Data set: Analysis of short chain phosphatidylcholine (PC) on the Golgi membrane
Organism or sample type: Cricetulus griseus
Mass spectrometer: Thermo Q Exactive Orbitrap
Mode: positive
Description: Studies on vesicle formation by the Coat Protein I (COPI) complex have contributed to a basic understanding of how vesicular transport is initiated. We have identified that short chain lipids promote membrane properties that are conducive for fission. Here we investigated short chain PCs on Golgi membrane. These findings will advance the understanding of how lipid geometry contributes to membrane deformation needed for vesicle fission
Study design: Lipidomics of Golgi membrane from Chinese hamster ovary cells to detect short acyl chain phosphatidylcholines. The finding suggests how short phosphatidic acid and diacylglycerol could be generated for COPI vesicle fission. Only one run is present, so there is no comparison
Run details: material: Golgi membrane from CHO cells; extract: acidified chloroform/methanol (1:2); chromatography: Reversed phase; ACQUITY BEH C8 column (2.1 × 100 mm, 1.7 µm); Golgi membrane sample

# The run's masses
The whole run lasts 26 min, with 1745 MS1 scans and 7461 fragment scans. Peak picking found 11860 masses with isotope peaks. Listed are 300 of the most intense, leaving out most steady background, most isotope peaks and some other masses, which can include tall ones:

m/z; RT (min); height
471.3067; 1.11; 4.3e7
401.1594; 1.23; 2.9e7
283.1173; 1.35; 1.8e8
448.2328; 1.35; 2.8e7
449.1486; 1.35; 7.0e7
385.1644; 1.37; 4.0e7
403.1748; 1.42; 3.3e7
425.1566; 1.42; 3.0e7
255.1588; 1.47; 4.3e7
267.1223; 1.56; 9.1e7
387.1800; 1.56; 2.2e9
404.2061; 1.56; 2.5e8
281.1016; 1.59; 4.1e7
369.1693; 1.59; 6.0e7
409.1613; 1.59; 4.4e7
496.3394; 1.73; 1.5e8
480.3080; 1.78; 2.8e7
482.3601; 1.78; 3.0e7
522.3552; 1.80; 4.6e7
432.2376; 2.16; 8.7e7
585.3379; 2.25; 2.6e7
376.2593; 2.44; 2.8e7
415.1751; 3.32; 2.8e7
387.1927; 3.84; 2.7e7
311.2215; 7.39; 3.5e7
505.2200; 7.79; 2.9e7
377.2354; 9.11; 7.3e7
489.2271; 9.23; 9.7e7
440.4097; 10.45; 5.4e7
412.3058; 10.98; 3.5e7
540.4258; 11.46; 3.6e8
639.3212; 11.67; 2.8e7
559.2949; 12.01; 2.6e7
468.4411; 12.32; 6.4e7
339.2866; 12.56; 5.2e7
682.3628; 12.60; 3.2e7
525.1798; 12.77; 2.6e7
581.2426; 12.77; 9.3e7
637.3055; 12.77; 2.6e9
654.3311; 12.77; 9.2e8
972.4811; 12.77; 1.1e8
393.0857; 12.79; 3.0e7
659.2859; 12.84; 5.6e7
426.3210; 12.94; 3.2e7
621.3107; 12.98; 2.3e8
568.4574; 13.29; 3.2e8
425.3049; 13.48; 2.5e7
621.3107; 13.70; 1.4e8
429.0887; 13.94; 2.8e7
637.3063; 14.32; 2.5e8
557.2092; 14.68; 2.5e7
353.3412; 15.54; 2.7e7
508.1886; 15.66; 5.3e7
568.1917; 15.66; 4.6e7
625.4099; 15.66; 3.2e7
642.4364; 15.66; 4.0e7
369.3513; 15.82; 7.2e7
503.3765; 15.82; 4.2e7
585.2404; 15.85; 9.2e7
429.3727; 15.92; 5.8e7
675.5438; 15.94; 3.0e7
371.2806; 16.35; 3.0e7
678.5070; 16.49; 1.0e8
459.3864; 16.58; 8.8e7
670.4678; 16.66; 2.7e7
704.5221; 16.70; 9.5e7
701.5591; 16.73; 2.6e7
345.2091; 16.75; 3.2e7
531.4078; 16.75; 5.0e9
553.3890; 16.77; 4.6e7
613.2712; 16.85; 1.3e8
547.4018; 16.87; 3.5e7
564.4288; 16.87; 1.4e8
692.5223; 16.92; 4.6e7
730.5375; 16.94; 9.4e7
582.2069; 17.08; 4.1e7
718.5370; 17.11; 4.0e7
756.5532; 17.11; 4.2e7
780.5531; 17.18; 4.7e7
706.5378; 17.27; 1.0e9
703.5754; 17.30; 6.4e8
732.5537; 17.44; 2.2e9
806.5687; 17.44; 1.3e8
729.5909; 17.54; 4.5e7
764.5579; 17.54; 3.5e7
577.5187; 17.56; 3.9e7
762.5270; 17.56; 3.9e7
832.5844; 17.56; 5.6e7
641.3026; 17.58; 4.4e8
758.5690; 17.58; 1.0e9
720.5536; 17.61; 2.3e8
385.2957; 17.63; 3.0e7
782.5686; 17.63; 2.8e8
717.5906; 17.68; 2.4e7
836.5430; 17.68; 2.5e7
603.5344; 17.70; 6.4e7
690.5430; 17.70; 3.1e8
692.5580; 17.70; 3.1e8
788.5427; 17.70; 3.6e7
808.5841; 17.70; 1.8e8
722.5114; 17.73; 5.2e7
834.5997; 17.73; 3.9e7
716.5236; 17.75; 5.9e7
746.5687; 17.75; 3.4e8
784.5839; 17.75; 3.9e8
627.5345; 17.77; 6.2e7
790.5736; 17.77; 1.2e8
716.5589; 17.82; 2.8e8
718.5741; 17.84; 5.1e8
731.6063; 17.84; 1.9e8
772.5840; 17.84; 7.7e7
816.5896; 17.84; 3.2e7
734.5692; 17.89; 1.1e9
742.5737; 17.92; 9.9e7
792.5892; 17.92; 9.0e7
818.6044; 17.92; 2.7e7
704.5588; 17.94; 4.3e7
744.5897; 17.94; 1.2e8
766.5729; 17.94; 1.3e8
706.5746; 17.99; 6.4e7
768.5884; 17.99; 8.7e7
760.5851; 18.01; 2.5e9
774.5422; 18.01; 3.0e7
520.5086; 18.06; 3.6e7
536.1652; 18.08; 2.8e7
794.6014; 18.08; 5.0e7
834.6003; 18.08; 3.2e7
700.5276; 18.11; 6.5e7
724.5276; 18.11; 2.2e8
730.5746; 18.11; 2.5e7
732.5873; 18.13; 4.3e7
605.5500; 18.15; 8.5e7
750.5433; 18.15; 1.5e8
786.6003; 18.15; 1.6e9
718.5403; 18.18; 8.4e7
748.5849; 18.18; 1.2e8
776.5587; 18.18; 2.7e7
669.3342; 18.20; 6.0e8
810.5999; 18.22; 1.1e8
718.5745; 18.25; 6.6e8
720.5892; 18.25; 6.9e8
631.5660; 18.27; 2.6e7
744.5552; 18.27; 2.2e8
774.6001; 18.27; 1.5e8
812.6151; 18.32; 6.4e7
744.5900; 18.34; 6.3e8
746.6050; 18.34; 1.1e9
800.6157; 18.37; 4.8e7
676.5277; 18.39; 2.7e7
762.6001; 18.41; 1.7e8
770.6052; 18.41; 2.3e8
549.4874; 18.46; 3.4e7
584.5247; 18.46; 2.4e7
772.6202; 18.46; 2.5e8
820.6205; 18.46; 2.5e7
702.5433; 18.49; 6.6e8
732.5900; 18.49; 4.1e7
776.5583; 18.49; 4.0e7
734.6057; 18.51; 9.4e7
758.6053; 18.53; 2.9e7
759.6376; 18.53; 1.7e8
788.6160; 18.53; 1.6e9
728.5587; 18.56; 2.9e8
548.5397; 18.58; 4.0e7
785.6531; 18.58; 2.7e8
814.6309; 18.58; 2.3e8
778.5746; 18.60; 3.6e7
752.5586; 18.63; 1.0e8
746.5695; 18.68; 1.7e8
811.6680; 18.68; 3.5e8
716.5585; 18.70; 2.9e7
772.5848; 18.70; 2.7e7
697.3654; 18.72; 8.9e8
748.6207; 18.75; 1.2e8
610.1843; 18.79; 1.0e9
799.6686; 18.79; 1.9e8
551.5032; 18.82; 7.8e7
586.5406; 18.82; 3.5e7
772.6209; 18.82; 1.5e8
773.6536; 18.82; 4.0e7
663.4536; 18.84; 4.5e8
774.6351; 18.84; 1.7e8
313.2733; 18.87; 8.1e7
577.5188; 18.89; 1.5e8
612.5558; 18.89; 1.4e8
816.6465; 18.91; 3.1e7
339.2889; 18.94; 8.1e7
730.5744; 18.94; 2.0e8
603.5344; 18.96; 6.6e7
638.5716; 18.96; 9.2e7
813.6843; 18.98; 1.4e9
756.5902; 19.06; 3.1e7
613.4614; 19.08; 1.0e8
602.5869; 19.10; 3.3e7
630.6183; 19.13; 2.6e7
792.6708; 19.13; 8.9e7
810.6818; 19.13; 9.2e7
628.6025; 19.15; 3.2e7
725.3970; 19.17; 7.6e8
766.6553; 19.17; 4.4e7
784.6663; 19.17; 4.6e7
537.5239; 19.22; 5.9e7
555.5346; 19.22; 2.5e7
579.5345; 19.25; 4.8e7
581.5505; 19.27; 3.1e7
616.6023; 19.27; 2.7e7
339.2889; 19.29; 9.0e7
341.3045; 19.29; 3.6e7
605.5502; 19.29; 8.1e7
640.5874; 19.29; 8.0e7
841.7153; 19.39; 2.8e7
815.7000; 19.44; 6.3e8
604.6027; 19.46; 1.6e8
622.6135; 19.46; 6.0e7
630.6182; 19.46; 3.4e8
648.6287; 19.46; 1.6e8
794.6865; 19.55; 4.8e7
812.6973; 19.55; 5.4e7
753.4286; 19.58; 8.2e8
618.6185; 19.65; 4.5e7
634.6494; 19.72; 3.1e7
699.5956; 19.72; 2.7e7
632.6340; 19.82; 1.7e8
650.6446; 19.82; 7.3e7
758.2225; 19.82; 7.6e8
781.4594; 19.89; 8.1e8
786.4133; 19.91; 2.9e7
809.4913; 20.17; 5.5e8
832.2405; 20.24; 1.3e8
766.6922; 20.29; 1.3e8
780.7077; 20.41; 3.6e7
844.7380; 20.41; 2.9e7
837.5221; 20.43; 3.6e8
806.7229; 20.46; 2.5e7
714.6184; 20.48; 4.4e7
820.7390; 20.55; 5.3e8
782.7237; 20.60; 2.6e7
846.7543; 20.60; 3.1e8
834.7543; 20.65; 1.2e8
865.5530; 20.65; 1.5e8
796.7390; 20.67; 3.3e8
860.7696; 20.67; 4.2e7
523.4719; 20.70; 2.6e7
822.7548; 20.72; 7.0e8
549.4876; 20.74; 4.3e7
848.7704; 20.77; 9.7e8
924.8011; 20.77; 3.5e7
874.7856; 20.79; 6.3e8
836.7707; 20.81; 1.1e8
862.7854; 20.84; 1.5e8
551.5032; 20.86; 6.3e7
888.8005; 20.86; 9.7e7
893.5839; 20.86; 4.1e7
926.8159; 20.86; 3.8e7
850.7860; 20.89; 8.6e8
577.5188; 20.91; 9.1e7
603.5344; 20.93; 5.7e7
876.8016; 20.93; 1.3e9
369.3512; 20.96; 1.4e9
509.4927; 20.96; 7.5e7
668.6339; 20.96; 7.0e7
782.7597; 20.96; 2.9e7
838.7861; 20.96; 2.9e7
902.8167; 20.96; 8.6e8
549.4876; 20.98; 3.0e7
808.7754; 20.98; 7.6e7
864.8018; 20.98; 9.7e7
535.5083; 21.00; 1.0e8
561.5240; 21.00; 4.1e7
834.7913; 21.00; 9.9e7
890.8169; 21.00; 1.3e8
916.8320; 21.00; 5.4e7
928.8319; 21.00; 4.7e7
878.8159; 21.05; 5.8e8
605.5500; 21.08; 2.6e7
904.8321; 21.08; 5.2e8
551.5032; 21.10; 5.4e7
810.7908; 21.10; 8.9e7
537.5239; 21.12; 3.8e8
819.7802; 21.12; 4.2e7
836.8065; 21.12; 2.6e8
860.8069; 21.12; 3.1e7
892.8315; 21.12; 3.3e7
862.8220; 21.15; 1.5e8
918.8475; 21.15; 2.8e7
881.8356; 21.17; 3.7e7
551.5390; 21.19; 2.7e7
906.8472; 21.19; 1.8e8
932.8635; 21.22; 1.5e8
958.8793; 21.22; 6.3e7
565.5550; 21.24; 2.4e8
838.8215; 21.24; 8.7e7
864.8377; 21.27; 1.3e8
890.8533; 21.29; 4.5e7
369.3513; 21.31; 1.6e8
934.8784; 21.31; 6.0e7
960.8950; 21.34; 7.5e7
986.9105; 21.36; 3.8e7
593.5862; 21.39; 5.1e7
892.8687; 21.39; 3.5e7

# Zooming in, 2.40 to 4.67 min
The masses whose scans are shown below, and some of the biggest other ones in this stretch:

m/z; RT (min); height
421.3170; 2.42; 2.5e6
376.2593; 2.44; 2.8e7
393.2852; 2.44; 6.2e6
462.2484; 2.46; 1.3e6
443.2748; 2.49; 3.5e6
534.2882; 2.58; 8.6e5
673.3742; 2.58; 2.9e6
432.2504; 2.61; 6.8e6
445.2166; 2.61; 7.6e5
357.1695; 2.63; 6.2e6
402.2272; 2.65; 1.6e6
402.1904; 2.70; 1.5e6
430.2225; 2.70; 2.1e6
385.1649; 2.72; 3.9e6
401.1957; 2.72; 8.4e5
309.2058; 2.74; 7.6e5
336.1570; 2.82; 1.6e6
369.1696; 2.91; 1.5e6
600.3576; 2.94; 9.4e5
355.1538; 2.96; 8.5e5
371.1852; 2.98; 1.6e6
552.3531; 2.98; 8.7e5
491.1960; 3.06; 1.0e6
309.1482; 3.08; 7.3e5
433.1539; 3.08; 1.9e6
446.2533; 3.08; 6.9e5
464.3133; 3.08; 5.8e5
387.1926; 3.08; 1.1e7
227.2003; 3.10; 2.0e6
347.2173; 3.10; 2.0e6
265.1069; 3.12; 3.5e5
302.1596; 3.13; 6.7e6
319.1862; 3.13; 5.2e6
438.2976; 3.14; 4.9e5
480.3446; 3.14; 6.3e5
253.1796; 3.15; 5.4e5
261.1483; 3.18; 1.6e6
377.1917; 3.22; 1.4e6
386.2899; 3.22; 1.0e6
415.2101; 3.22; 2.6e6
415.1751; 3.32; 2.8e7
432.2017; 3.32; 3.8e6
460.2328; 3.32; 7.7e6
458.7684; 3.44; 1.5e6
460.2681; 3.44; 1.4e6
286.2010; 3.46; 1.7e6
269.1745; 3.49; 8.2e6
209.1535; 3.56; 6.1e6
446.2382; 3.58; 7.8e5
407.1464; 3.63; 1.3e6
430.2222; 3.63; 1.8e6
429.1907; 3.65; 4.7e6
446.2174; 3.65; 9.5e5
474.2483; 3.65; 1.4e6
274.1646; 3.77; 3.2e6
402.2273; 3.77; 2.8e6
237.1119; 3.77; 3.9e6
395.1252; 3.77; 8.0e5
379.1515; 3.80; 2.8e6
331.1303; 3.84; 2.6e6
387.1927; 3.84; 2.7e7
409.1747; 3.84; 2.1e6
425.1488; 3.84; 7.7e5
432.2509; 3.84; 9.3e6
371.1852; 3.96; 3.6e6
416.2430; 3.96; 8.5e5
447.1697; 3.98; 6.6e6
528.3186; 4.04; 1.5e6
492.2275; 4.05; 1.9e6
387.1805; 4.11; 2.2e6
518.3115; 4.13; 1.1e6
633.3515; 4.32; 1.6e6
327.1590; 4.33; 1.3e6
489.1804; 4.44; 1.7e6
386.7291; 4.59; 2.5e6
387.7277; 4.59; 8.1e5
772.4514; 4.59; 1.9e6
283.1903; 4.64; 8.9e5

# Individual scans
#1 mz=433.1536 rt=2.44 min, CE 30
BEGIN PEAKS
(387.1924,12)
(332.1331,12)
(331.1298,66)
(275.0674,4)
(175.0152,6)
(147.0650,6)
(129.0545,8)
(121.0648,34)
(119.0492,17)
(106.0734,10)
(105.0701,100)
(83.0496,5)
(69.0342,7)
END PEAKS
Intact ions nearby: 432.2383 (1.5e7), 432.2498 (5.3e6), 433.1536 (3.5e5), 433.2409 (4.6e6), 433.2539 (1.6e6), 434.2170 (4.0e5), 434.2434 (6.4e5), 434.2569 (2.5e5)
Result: Low-mass fragments fit 129.0545 C6H9O3+, 121.0648 C8H9O+, 105.0701 C8H9+, 69.0342 C4H5O+. The spectrum may be mixed.

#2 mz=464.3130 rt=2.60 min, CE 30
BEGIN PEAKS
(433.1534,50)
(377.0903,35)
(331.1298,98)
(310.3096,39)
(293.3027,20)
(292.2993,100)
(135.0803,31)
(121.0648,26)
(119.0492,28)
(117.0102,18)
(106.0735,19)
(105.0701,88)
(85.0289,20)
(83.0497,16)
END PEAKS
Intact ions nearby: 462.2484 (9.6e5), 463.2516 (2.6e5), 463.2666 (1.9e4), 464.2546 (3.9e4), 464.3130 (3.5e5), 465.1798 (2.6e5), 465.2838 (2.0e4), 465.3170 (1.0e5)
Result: Low-mass fragments fit 135.0803 C9H11O+, 121.0648 C8H9O+, 105.0701 C8H9+, 85.0289 C4H5O2+, 83.0497 C5H7O+.

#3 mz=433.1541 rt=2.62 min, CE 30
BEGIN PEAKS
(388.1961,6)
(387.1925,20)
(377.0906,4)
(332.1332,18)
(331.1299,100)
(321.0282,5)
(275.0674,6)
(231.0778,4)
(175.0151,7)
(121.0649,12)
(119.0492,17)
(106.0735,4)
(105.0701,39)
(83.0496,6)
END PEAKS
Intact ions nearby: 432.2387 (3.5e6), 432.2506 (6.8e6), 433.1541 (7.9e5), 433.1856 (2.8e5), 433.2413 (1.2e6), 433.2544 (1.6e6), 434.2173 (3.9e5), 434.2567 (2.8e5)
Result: Low-mass fragments fit 121.0649 C8H9O+, 105.0701 C8H9+, 83.0496 C5H7O+. Formula candidates: C20H25N4O5S+, score 0.47; C24H27NaO4P+, score 0.14. The spectrum may be mixed.

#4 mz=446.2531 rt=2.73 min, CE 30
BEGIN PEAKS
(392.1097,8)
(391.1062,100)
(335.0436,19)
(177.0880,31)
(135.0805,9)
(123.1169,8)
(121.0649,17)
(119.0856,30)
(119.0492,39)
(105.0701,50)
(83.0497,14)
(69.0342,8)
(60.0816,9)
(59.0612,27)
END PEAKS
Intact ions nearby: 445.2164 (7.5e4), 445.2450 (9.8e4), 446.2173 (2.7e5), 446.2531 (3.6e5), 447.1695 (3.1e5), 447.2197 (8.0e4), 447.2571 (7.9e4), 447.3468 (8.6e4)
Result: Best ion formula, uncertain: C25H36NO6+. This spectrum alone may not be enough to confirm it. Much of the strong signal is not assigned to this ion. The spectrum may be mixed.

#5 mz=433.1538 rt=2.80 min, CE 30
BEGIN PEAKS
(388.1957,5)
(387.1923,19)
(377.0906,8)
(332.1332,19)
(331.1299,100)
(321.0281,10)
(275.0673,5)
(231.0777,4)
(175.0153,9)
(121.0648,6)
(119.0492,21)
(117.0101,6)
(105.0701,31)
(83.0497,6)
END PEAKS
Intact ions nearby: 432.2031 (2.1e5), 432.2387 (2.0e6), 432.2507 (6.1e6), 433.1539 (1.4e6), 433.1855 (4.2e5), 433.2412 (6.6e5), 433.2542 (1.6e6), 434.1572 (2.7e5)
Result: Low-mass fragments fit 121.0648 C8H9O+, 105.0701 C8H9+, 83.0497 C5H7O+. The spectrum may be mixed.

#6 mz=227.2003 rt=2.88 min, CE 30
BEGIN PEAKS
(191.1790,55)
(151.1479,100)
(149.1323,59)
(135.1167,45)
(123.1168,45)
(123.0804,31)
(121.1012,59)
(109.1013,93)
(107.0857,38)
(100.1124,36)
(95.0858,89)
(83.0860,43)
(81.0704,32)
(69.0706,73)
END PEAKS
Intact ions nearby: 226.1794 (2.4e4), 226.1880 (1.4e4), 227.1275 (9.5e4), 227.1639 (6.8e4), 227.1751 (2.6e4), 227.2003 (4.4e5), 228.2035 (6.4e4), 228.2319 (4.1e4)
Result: Likely formula C14H26O2 ([M+H]+, ion C14H27O2+). Confidence 0.93.
Assigned peaks: m/z 69.0706 C5H9+; m/z 81.0704 C6H9+; m/z 83.0860 C6H11+; m/z 95.0858 C7H11+; m/z 107.0857 C8H11+; m/z 109.1013 C8H13+; m/z 121.1012 C9H13+; m/z 123.0804 C8H11O+; m/z 149.1323 C11H17+; m/z 151.1479 C11H19+ (C3H8O2 lost); m/z 191.1790 C14H23+ (2 H2O lost)

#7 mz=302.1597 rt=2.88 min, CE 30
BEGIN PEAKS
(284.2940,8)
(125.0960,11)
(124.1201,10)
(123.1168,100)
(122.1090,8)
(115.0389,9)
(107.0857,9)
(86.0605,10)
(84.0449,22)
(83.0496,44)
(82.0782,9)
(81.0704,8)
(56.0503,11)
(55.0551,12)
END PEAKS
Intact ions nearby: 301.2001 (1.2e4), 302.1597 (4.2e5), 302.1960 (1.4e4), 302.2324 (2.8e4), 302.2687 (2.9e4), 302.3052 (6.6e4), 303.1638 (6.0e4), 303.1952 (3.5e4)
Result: Ion formula C14H24NO6+; adduct and structure open. Confidence 0.96.
Assigned peaks: m/z 55.0551 C4H7+; m/z 56.0503 C3H6N+; m/z 81.0704 C6H9+; m/z 83.0496 C5H7O+; m/z 84.0449 C4H6NO+; m/z 86.0605 C4H8NO+; m/z 107.0857 C8H11+; m/z 115.0389 C5H7O3+; m/z 125.0960 C8H13O+

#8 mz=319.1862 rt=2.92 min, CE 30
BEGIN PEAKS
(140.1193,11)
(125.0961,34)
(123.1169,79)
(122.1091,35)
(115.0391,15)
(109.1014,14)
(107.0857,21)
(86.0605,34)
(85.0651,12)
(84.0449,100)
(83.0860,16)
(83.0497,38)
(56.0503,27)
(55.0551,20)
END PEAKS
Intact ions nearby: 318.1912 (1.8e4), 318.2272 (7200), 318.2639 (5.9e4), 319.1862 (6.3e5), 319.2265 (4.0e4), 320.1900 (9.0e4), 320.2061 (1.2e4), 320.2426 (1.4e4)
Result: Ion formula C14H27N2O6+; adduct and structure open. This ion alone may not settle the call. Confidence 0.94.
Assigned peaks: m/z 55.0551 C4H7+; m/z 56.0503 C3H6N+; m/z 83.0497 C5H7O+; m/z 83.0860 C6H11+; m/z 84.0449 C4H6NO+; m/z 85.0651 C5H9O+; m/z 86.0605 C4H8NO+; m/z 107.0857 C8H11+; m/z 109.1014 C8H13+; m/z 115.0391 C5H7O3+; m/z 125.0961 C8H13O+

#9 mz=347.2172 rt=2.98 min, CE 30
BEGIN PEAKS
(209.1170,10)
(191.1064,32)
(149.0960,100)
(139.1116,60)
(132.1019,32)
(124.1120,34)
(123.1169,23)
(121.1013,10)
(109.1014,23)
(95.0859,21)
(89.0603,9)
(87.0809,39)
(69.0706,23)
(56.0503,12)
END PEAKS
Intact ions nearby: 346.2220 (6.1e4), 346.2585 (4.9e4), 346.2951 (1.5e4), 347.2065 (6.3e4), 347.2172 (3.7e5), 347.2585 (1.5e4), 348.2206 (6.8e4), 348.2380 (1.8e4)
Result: Formula candidates: C16H31N2O6+, score 0.68. If right, neutral C16H30N2O6, [M+H]+. If C16H31N2O6+: assigned product ions: 149.0960 C10H13O+, 139.1116 C9H15O+, 132.1019 C6H14NO2+, 124.1120 C8H14N+, 121.1013 C9H13+, 109.1014 C8H13+, 95.0859 C7H11+, 89.0603 C4H9O2+, 87.0809 C5H11O+, 69.0706 C5H9+, 56.0503 C3H6N+.

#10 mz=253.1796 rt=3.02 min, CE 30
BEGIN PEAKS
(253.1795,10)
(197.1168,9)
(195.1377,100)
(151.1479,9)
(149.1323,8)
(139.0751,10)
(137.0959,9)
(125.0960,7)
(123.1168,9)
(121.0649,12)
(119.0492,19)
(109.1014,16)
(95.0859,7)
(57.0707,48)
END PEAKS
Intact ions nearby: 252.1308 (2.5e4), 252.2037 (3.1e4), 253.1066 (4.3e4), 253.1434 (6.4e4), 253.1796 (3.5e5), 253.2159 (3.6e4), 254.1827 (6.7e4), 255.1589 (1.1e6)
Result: Likely formula C15H24O3 ([M+H]+, ion C15H25O3+). Confidence 0.90.
Assigned peaks: m/z 57.0707 C4H9+; m/z 95.0859 C7H11+; m/z 109.1014 C8H13+; m/z 119.0492 C8H7O+; m/z 121.0649 C8H9O+; m/z 125.0960 C8H13O+; m/z 137.0959 C9H13O+; m/z 139.0751 C8H11O2+; m/z 149.1323 C11H17+; m/z 151.1479 C11H19+; m/z 195.1377 C12H19O2+ (C3H6O lost); m/z 197.1168 C11H17O3+ (C4H8 lost); m/z 253.1795 precursor

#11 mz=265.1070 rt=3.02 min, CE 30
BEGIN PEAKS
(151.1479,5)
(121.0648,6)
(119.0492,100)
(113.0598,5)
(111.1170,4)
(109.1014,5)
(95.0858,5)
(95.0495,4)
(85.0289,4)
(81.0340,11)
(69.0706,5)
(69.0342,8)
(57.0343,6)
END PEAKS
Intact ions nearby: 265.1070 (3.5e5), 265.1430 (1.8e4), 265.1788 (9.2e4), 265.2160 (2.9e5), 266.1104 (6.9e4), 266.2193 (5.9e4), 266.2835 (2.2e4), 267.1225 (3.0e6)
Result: Ion formula C14H17O5+; adduct and structure open. Confidence 1.00.
Assigned peaks: m/z 57.0343 C3H5O+; m/z 69.0342 C4H5O+; m/z 69.0706 C5H9+; m/z 81.0340 C5H5O+; m/z 85.0289 C4H5O2+; m/z 95.0495 C6H7O+; m/z 95.0858 C7H11+; m/z 109.1014 C8H13+; m/z 113.0598 C6H9O2+; m/z 119.0492 C8H7O+; m/z 121.0648 C8H9O+

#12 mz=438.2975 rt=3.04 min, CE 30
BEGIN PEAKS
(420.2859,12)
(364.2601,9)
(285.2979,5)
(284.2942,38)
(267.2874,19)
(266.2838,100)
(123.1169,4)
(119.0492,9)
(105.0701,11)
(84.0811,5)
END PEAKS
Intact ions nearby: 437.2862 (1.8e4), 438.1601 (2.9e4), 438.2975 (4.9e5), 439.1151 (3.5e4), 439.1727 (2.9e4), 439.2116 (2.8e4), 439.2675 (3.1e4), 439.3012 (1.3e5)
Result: Likely formula C21H44NO6P ([M+H]+, ion C21H45NO6P+). Confidence 0.93.
Assigned peaks: m/z 84.0811 C5H10N+; m/z 105.0701 C8H9+; m/z 119.0492 C8H7O+; m/z 266.2838 C18H36N+

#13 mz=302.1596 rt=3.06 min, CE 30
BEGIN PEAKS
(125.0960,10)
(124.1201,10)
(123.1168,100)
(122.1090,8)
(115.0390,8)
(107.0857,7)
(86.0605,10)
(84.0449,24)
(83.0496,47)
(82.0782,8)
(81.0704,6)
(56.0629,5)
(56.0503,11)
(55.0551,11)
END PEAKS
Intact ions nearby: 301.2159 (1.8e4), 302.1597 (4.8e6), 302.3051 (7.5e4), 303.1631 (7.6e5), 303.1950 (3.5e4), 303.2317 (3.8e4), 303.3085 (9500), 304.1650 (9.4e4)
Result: Ion formula C14H24NO6+; adduct and structure open. Confidence 0.96.
Assigned peaks: m/z 55.0551 C4H7+; m/z 56.0503 C3H6N+; m/z 81.0704 C6H9+; m/z 83.0496 C5H7O+; m/z 84.0449 C4H6NO+; m/z 86.0605 C4H8NO+; m/z 107.0857 C8H11+; m/z 115.0390 C5H7O3+; m/z 125.0960 C8H13O+

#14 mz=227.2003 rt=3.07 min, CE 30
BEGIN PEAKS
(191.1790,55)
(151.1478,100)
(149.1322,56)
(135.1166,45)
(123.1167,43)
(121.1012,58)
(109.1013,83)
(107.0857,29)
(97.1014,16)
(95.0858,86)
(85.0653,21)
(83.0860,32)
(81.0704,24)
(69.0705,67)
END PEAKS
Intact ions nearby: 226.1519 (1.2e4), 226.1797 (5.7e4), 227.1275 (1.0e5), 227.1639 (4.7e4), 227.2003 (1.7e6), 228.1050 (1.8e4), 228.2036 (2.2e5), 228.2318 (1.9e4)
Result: Likely formula C14H26O2 ([M+H]+, ion C14H27O2+). Confidence 0.95.
Assigned peaks: m/z 69.0705 C5H9+; m/z 81.0704 C6H9+; m/z 83.0860 C6H11+; m/z 85.0653 C5H9O+; m/z 95.0858 C7H11+; m/z 97.1014 C7H13+; m/z 107.0857 C8H11+; m/z 109.1013 C8H13+; m/z 121.1012 C9H13+; m/z 149.1322 C11H17+; m/z 151.1478 C11H19+ (C3H8O2 lost); m/z 191.1790 C14H23+ (2 H2O lost)

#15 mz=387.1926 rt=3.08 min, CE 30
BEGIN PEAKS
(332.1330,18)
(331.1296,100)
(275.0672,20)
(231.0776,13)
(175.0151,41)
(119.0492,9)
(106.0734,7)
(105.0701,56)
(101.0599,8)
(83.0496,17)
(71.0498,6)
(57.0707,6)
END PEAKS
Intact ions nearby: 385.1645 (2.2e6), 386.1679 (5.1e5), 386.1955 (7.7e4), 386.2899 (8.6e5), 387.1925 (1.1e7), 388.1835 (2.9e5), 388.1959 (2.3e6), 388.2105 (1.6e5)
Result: Low-mass fragments fit 105.0701 C8H9+, 101.0599 C5H9O2+, 83.0496 C5H7O+, 71.0498 C4H7O+.

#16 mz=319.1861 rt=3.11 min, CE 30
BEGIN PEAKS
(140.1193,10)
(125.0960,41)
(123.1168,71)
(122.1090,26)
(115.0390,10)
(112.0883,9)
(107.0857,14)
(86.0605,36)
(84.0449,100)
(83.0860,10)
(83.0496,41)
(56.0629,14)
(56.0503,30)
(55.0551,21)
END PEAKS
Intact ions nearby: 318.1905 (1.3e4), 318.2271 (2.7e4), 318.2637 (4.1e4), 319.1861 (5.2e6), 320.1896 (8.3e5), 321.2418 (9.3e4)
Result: Ion formula C14H27N2O6+; adduct and structure open. This ion alone may not settle the call. Confidence 0.94.
Assigned peaks: m/z 55.0551 C4H7+; m/z 56.0503 C3H6N+; m/z 83.0496 C5H7O+; m/z 83.0860 C6H11+; m/z 84.0449 C4H6NO+; m/z 86.0605 C4H8NO+; m/z 107.0857 C8H11+; m/z 115.0390 C5H7O3+; m/z 125.0960 C8H13O+

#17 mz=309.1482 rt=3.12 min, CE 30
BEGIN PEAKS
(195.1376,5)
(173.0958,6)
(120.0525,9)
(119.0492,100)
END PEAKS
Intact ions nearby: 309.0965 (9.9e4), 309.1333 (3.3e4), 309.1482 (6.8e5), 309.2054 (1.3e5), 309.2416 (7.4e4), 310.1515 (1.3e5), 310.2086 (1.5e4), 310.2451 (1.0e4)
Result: Best ion formula, uncertain: C20H21O3+. Confidence 0.78.
Assigned peaks: m/z 119.0492 C8H7O+; m/z 173.0958 C12H13O+

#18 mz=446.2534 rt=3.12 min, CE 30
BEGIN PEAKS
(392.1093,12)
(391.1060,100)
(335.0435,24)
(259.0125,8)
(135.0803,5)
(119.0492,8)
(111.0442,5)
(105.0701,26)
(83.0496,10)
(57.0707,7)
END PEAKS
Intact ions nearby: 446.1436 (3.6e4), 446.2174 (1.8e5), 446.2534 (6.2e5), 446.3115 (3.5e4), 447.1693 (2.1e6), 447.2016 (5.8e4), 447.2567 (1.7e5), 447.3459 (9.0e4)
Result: Low-mass fragments fit 105.0701 C8H9+, 83.0496 C5H7O+.

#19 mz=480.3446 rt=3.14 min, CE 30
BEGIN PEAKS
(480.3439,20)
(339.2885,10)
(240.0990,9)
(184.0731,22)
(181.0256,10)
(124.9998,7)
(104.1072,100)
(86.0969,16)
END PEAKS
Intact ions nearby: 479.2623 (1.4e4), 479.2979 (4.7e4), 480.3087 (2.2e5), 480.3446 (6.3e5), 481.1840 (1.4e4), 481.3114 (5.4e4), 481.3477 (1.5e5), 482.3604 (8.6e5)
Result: Likely formula C24H50NO6P ([M+H]+, ion C24H51NO6P+). Confidence 0.95.
Assigned peaks: m/z 86.0969 C5H12N+; m/z 104.1072 C5H14NO+; m/z 124.9998 C2H6O4P+; m/z 181.0256 C5H10O5P+; m/z 184.0731 C5H15NO4P+; m/z 240.0990 C8H19NO5P+; m/z 480.3439 precursor

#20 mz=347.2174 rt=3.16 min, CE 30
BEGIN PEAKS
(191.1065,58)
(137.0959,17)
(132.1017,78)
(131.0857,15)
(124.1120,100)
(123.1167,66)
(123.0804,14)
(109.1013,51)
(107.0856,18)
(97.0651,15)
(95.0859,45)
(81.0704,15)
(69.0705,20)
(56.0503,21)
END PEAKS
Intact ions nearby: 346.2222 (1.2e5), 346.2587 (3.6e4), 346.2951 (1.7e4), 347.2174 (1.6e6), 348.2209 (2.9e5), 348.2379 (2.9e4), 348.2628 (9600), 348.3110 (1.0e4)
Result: Formula candidates: C16H31N2O6+, score 0.70. If right, neutral C16H30N2O6, [M+H]+. If C16H31N2O6+: fragments: 137.0959 C9H13O+, 132.1017 C6H14NO2+, 131.0857 C10H11+, 124.1120 C8H14N+, 123.0804 C8H11O+, 109.1013 C8H13+, 107.0856 C8H11+, 97.0651 C6H9O+, 95.0859 C7H11+, 81.0704 C6H9+, 69.0705 C5H9+, 56.0503 C3H6N+.

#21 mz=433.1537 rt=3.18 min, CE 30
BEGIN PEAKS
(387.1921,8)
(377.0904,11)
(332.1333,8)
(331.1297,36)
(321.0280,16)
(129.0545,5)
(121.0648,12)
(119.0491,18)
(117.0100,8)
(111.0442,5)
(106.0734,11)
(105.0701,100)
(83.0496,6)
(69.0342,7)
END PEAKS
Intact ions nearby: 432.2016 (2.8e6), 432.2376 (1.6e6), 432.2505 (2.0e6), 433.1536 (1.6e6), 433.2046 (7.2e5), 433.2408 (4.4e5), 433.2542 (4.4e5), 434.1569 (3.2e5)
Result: Low-mass fragments fit 129.0545 C6H9O3+, 121.0648 C8H9O+, 111.0442 C6H7O2+, 105.0701 C8H9+, 83.0496 C5H7O+, 69.0342 C4H5O+. The spectrum may be mixed.

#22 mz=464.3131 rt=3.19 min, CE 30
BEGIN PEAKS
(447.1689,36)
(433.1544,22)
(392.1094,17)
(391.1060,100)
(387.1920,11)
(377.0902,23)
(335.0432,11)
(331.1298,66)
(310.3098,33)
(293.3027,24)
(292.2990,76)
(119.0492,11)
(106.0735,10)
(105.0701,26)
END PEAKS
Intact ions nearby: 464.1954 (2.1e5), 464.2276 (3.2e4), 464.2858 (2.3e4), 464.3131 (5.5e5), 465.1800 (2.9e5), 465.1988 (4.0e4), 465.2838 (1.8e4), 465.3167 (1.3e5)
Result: Best ion formula, uncertain: C23H47NO6P+. This spectrum alone may not be enough to confirm it. Much of the strong signal is not assigned to this ion.

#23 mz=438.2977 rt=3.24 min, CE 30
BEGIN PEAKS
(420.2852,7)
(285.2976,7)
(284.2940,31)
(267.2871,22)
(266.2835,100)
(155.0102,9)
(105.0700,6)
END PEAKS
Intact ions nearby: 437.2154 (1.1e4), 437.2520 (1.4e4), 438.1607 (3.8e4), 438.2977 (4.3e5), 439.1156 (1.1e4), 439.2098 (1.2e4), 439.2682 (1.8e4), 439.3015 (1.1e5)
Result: Ion formula C21H45NO6P+; adduct and structure open.

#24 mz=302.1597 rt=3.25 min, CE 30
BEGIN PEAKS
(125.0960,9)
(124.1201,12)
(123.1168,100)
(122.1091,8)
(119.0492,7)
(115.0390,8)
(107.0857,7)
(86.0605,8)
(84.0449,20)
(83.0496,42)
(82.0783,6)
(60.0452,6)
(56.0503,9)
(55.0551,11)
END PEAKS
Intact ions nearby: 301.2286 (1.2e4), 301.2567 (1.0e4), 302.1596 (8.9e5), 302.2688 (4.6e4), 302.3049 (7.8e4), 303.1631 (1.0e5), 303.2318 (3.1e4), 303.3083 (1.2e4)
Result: Ion formula C14H24NO6+; adduct and structure open. Confidence 0.96.
Assigned peaks: m/z 55.0551 C4H7+; m/z 56.0503 C3H6N+; m/z 60.0452 C2H6NO+; m/z 83.0496 C5H7O+; m/z 84.0449 C4H6NO+; m/z 86.0605 C4H8NO+; m/z 107.0857 C8H11+; m/z 115.0390 C5H7O3+; m/z 119.0492 C8H7O+; m/z 125.0960 C8H13O+

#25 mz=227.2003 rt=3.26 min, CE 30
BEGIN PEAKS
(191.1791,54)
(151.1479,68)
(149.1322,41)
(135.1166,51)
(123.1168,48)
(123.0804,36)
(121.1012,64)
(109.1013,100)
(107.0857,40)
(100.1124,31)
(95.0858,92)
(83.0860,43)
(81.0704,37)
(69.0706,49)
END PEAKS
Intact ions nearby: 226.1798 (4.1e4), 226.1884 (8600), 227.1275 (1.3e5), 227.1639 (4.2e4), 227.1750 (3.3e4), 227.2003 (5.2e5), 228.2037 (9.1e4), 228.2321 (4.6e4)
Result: Likely formula C14H26O2 ([M+H]+, ion C14H27O2+). Confidence 0.93.
Assigned peaks: m/z 69.0706 C5H9+; m/z 81.0704 C6H9+; m/z 83.0860 C6H11+; m/z 95.0858 C7H11+; m/z 107.0857 C8H11+; m/z 109.1013 C8H13+; m/z 121.1012 C9H13+; m/z 123.0804 C8H11O+; m/z 149.1322 C11H17+; m/z 151.1479 C11H19+ (C3H8O2 lost); m/z 191.1791 C14H23+ (2 H2O lost)

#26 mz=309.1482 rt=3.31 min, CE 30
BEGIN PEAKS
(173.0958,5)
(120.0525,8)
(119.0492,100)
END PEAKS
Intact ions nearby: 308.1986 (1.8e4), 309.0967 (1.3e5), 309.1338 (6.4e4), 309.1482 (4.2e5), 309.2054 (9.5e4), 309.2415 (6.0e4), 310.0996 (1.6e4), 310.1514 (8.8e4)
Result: Best ion formula, uncertain: C20H21O3+. Confidence 0.78.
Assigned peaks: m/z 119.0492 C8H7O+; m/z 173.0958 C12H13O+

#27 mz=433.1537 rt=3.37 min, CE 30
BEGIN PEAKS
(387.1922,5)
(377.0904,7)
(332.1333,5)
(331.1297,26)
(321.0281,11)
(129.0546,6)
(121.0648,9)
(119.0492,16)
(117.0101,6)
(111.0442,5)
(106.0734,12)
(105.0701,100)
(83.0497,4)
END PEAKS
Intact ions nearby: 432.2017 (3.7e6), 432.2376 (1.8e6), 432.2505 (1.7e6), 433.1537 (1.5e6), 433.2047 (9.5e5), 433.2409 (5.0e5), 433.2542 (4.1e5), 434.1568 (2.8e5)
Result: Low-mass fragments fit 129.0546 C6H9O3+, 121.0648 C8H9O+, 105.0701 C8H9+. The spectrum may be mixed.

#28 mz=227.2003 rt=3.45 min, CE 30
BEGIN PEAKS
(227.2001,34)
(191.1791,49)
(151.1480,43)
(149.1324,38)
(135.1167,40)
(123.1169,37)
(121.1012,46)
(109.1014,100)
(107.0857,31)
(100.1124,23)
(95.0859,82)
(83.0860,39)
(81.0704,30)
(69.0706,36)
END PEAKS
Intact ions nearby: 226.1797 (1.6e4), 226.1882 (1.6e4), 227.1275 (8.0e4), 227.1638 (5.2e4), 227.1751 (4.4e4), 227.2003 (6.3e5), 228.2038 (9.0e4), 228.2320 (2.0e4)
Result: Likely formula C14H26O2 ([M+H]+, ion C14H27O2+). Confidence 0.94.
Assigned peaks: m/z 69.0706 C5H9+; m/z 81.0704 C6H9+; m/z 83.0860 C6H11+; m/z 95.0859 C7H11+; m/z 107.0857 C8H11+; m/z 109.1014 C8H13+; m/z 121.1012 C9H13+; m/z 149.1324 C11H17+; m/z 151.1480 C11H19+ (C3H8O2 lost); m/z 191.1791 C14H23+ (2 H2O lost); m/z 227.2001 precursor

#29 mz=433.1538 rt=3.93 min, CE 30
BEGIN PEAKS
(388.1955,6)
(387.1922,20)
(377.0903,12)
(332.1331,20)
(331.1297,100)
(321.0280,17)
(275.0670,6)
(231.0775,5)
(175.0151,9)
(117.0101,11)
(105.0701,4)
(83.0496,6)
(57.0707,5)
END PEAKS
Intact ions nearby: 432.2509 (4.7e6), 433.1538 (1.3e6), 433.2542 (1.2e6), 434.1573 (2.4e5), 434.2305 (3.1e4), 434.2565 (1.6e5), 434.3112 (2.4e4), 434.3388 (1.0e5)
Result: Low-mass fragments fit 83.0496 C5H7O+. The spectrum may be mixed.

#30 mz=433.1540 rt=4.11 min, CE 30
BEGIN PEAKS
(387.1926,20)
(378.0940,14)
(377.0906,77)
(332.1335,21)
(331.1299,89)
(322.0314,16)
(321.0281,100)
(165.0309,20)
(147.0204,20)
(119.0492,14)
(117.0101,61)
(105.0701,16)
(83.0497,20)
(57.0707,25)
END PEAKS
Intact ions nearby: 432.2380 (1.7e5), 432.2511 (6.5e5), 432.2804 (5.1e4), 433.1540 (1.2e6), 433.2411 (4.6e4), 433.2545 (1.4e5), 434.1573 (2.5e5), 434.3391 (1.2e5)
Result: Low-mass fragments fit 105.0701 C8H9+, 83.0497 C5H7O+.

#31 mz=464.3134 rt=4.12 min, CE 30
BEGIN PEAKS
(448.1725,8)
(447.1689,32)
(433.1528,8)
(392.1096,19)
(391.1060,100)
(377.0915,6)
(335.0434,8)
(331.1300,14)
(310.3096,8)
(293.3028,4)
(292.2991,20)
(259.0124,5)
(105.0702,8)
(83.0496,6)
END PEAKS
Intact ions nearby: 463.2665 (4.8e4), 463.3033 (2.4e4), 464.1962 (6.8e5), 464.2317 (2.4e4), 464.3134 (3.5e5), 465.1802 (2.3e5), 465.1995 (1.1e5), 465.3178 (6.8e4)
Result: Best ion formula, uncertain: C23H47NO6P+. This spectrum alone may not be enough to confirm it. Much of the strong signal is not assigned to this ion. The spectrum may be mixed.

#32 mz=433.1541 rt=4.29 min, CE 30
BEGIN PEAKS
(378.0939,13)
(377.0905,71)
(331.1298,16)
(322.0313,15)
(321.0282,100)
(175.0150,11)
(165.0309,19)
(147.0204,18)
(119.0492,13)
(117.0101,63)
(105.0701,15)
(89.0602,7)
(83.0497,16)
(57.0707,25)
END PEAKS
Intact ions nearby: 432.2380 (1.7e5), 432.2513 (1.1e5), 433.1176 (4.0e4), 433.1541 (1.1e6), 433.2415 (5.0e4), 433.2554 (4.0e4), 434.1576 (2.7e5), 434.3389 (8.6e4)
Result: Best ion formula, uncertain: C19H31O7P2+. Confidence 0.54.
Assigned peaks: m/z 57.0707 C4H9+; m/z 83.0497 C5H7O+; m/z 89.0602 C4H9O2+; m/z 105.0701 C8H9+; m/z 119.0492 C8H7O+; m/z 147.0204 C5H8O3P+; m/z 165.0309 C5H10O4P+; m/z 175.0150 C6H8O4P+; m/z 321.0282 C11H15O7P2+
Possible structures for C19H30O7P2 [M+H]+ (probability): CC(C)(C)c1ccc(OP2(=O)OCC3(COP(=O)(O)C3)CO2)c(C(C)(C)C)c1 (in silico) (16%); not listed (84%)

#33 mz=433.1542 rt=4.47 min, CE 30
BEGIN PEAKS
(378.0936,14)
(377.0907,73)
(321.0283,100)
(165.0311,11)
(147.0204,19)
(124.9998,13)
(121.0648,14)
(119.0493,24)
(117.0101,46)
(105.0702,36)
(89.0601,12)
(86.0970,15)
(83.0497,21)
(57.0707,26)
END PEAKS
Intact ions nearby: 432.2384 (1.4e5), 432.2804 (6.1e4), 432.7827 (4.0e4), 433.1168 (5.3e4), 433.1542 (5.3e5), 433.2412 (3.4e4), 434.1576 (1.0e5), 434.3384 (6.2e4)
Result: Low-mass fragments fit 121.0648 C8H9O+, 105.0702 C8H9+, 89.0601 C4H9O2+, 86.0970 C5H12N+, 83.0497 C5H7O+.

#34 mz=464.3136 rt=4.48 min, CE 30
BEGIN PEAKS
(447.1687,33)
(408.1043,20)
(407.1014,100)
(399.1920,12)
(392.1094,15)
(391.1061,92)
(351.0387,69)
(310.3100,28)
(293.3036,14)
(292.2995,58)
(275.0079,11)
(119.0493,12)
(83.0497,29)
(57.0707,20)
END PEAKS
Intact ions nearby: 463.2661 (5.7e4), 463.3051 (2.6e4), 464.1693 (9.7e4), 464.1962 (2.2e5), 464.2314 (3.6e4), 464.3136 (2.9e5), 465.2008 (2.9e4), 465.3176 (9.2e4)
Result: Low-mass fragments fit 83.0497 C5H7O+. The spectrum may be mixed.

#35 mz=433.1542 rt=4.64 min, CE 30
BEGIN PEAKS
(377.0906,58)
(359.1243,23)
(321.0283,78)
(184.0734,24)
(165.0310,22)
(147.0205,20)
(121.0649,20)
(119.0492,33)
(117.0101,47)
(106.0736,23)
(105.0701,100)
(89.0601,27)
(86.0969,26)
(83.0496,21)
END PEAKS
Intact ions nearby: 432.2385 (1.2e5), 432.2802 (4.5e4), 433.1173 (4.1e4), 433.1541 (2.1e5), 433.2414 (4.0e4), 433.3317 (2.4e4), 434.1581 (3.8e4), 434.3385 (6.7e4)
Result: Low-mass fragments fit 121.0649 C8H9O+, 105.0701 C8H9+, 89.0601 C4H9O2+, 86.0969 C5H12N+, 83.0496 C5H7O+.

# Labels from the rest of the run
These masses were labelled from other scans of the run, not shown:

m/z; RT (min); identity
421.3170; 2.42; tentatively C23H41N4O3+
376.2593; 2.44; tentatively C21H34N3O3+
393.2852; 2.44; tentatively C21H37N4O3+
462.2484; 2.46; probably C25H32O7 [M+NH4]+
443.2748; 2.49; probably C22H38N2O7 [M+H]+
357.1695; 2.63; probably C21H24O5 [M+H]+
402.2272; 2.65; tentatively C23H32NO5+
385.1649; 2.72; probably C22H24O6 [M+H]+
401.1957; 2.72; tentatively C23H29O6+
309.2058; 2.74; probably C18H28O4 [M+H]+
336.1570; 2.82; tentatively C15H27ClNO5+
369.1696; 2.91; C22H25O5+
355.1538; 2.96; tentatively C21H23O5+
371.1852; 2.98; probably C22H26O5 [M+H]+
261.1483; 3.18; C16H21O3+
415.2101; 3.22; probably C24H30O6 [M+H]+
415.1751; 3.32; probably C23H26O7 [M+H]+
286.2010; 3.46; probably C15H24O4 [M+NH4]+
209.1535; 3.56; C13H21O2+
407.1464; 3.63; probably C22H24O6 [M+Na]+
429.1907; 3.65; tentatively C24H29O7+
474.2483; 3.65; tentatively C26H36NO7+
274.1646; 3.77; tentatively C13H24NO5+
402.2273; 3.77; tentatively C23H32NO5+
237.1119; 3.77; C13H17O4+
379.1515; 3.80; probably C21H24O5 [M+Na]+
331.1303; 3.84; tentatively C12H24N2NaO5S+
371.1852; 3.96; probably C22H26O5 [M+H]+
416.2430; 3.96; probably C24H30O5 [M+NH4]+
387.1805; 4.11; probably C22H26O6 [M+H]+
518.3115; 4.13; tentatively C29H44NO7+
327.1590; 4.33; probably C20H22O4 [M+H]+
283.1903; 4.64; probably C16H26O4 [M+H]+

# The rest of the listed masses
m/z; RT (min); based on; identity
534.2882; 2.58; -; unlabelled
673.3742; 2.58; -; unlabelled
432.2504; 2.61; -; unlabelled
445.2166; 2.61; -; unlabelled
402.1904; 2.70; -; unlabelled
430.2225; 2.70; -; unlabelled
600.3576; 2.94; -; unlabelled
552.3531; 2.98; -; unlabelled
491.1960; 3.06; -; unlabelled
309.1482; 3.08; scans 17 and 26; tentatively C20H21O3+
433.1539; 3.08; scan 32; tentatively C19H31O7P2+
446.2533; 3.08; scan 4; tentatively C25H36NO6+ (the spectrum may be mixed)
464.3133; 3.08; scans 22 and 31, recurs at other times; tentatively C23H47NO6P+ (the spectrum may be mixed) (perhaps background, or a peak's tail)
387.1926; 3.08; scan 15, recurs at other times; unlabelled (perhaps background, or a peak's tail)
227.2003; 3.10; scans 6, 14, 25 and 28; probably C14H26O2 [M+H]+
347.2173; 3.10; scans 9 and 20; unlabelled
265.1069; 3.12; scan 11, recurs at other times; C14H17O5+ (perhaps background, or a peak's tail)
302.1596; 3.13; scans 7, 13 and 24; C14H24NO6+
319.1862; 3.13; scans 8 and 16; probably C14H27N2O6+
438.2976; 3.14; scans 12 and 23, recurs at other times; probably C21H44NO6P [M+H]+ (perhaps background, or a peak's tail)
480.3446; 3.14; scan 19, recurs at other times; probably C24H50NO6P [M+H]+ (perhaps background, or a peak's tail)
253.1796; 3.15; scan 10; probably C15H24O3 [M+H]+
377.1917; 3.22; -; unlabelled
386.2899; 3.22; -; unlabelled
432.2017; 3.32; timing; probably [M+NH4]+ of the molecule that gives 415.1751 (C23H26O7)
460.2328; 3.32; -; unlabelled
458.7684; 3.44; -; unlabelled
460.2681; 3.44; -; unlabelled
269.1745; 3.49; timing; probably [M+H]+ of the molecule that gives 286.2010 (C15H24O4)
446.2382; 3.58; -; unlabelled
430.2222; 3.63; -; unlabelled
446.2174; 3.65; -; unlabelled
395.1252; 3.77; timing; probably [M+K]+ of the molecule that gives 379.1515 (C21H24O5)
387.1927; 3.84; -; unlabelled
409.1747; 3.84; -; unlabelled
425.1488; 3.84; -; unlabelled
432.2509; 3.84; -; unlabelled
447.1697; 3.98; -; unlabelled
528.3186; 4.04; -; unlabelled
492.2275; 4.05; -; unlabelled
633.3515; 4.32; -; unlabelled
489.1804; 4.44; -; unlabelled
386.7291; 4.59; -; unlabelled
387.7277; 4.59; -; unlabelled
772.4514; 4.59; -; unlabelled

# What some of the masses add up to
- At 3.32 min, 2 masses probably come from one molecule, C23H26O7: 415.1751 [M+H]+ and 432.2017 [M+NH4]+.
- At 3.46 min, 2 masses probably come from one molecule, C15H24O4: 286.2010 [M+NH4]+ and 269.1745 [M+H]+.
- At 3.80 min, 2 masses probably come from one molecule, C21H24O5: 379.1515 [M+Na]+ and 395.1252 [M+K]+.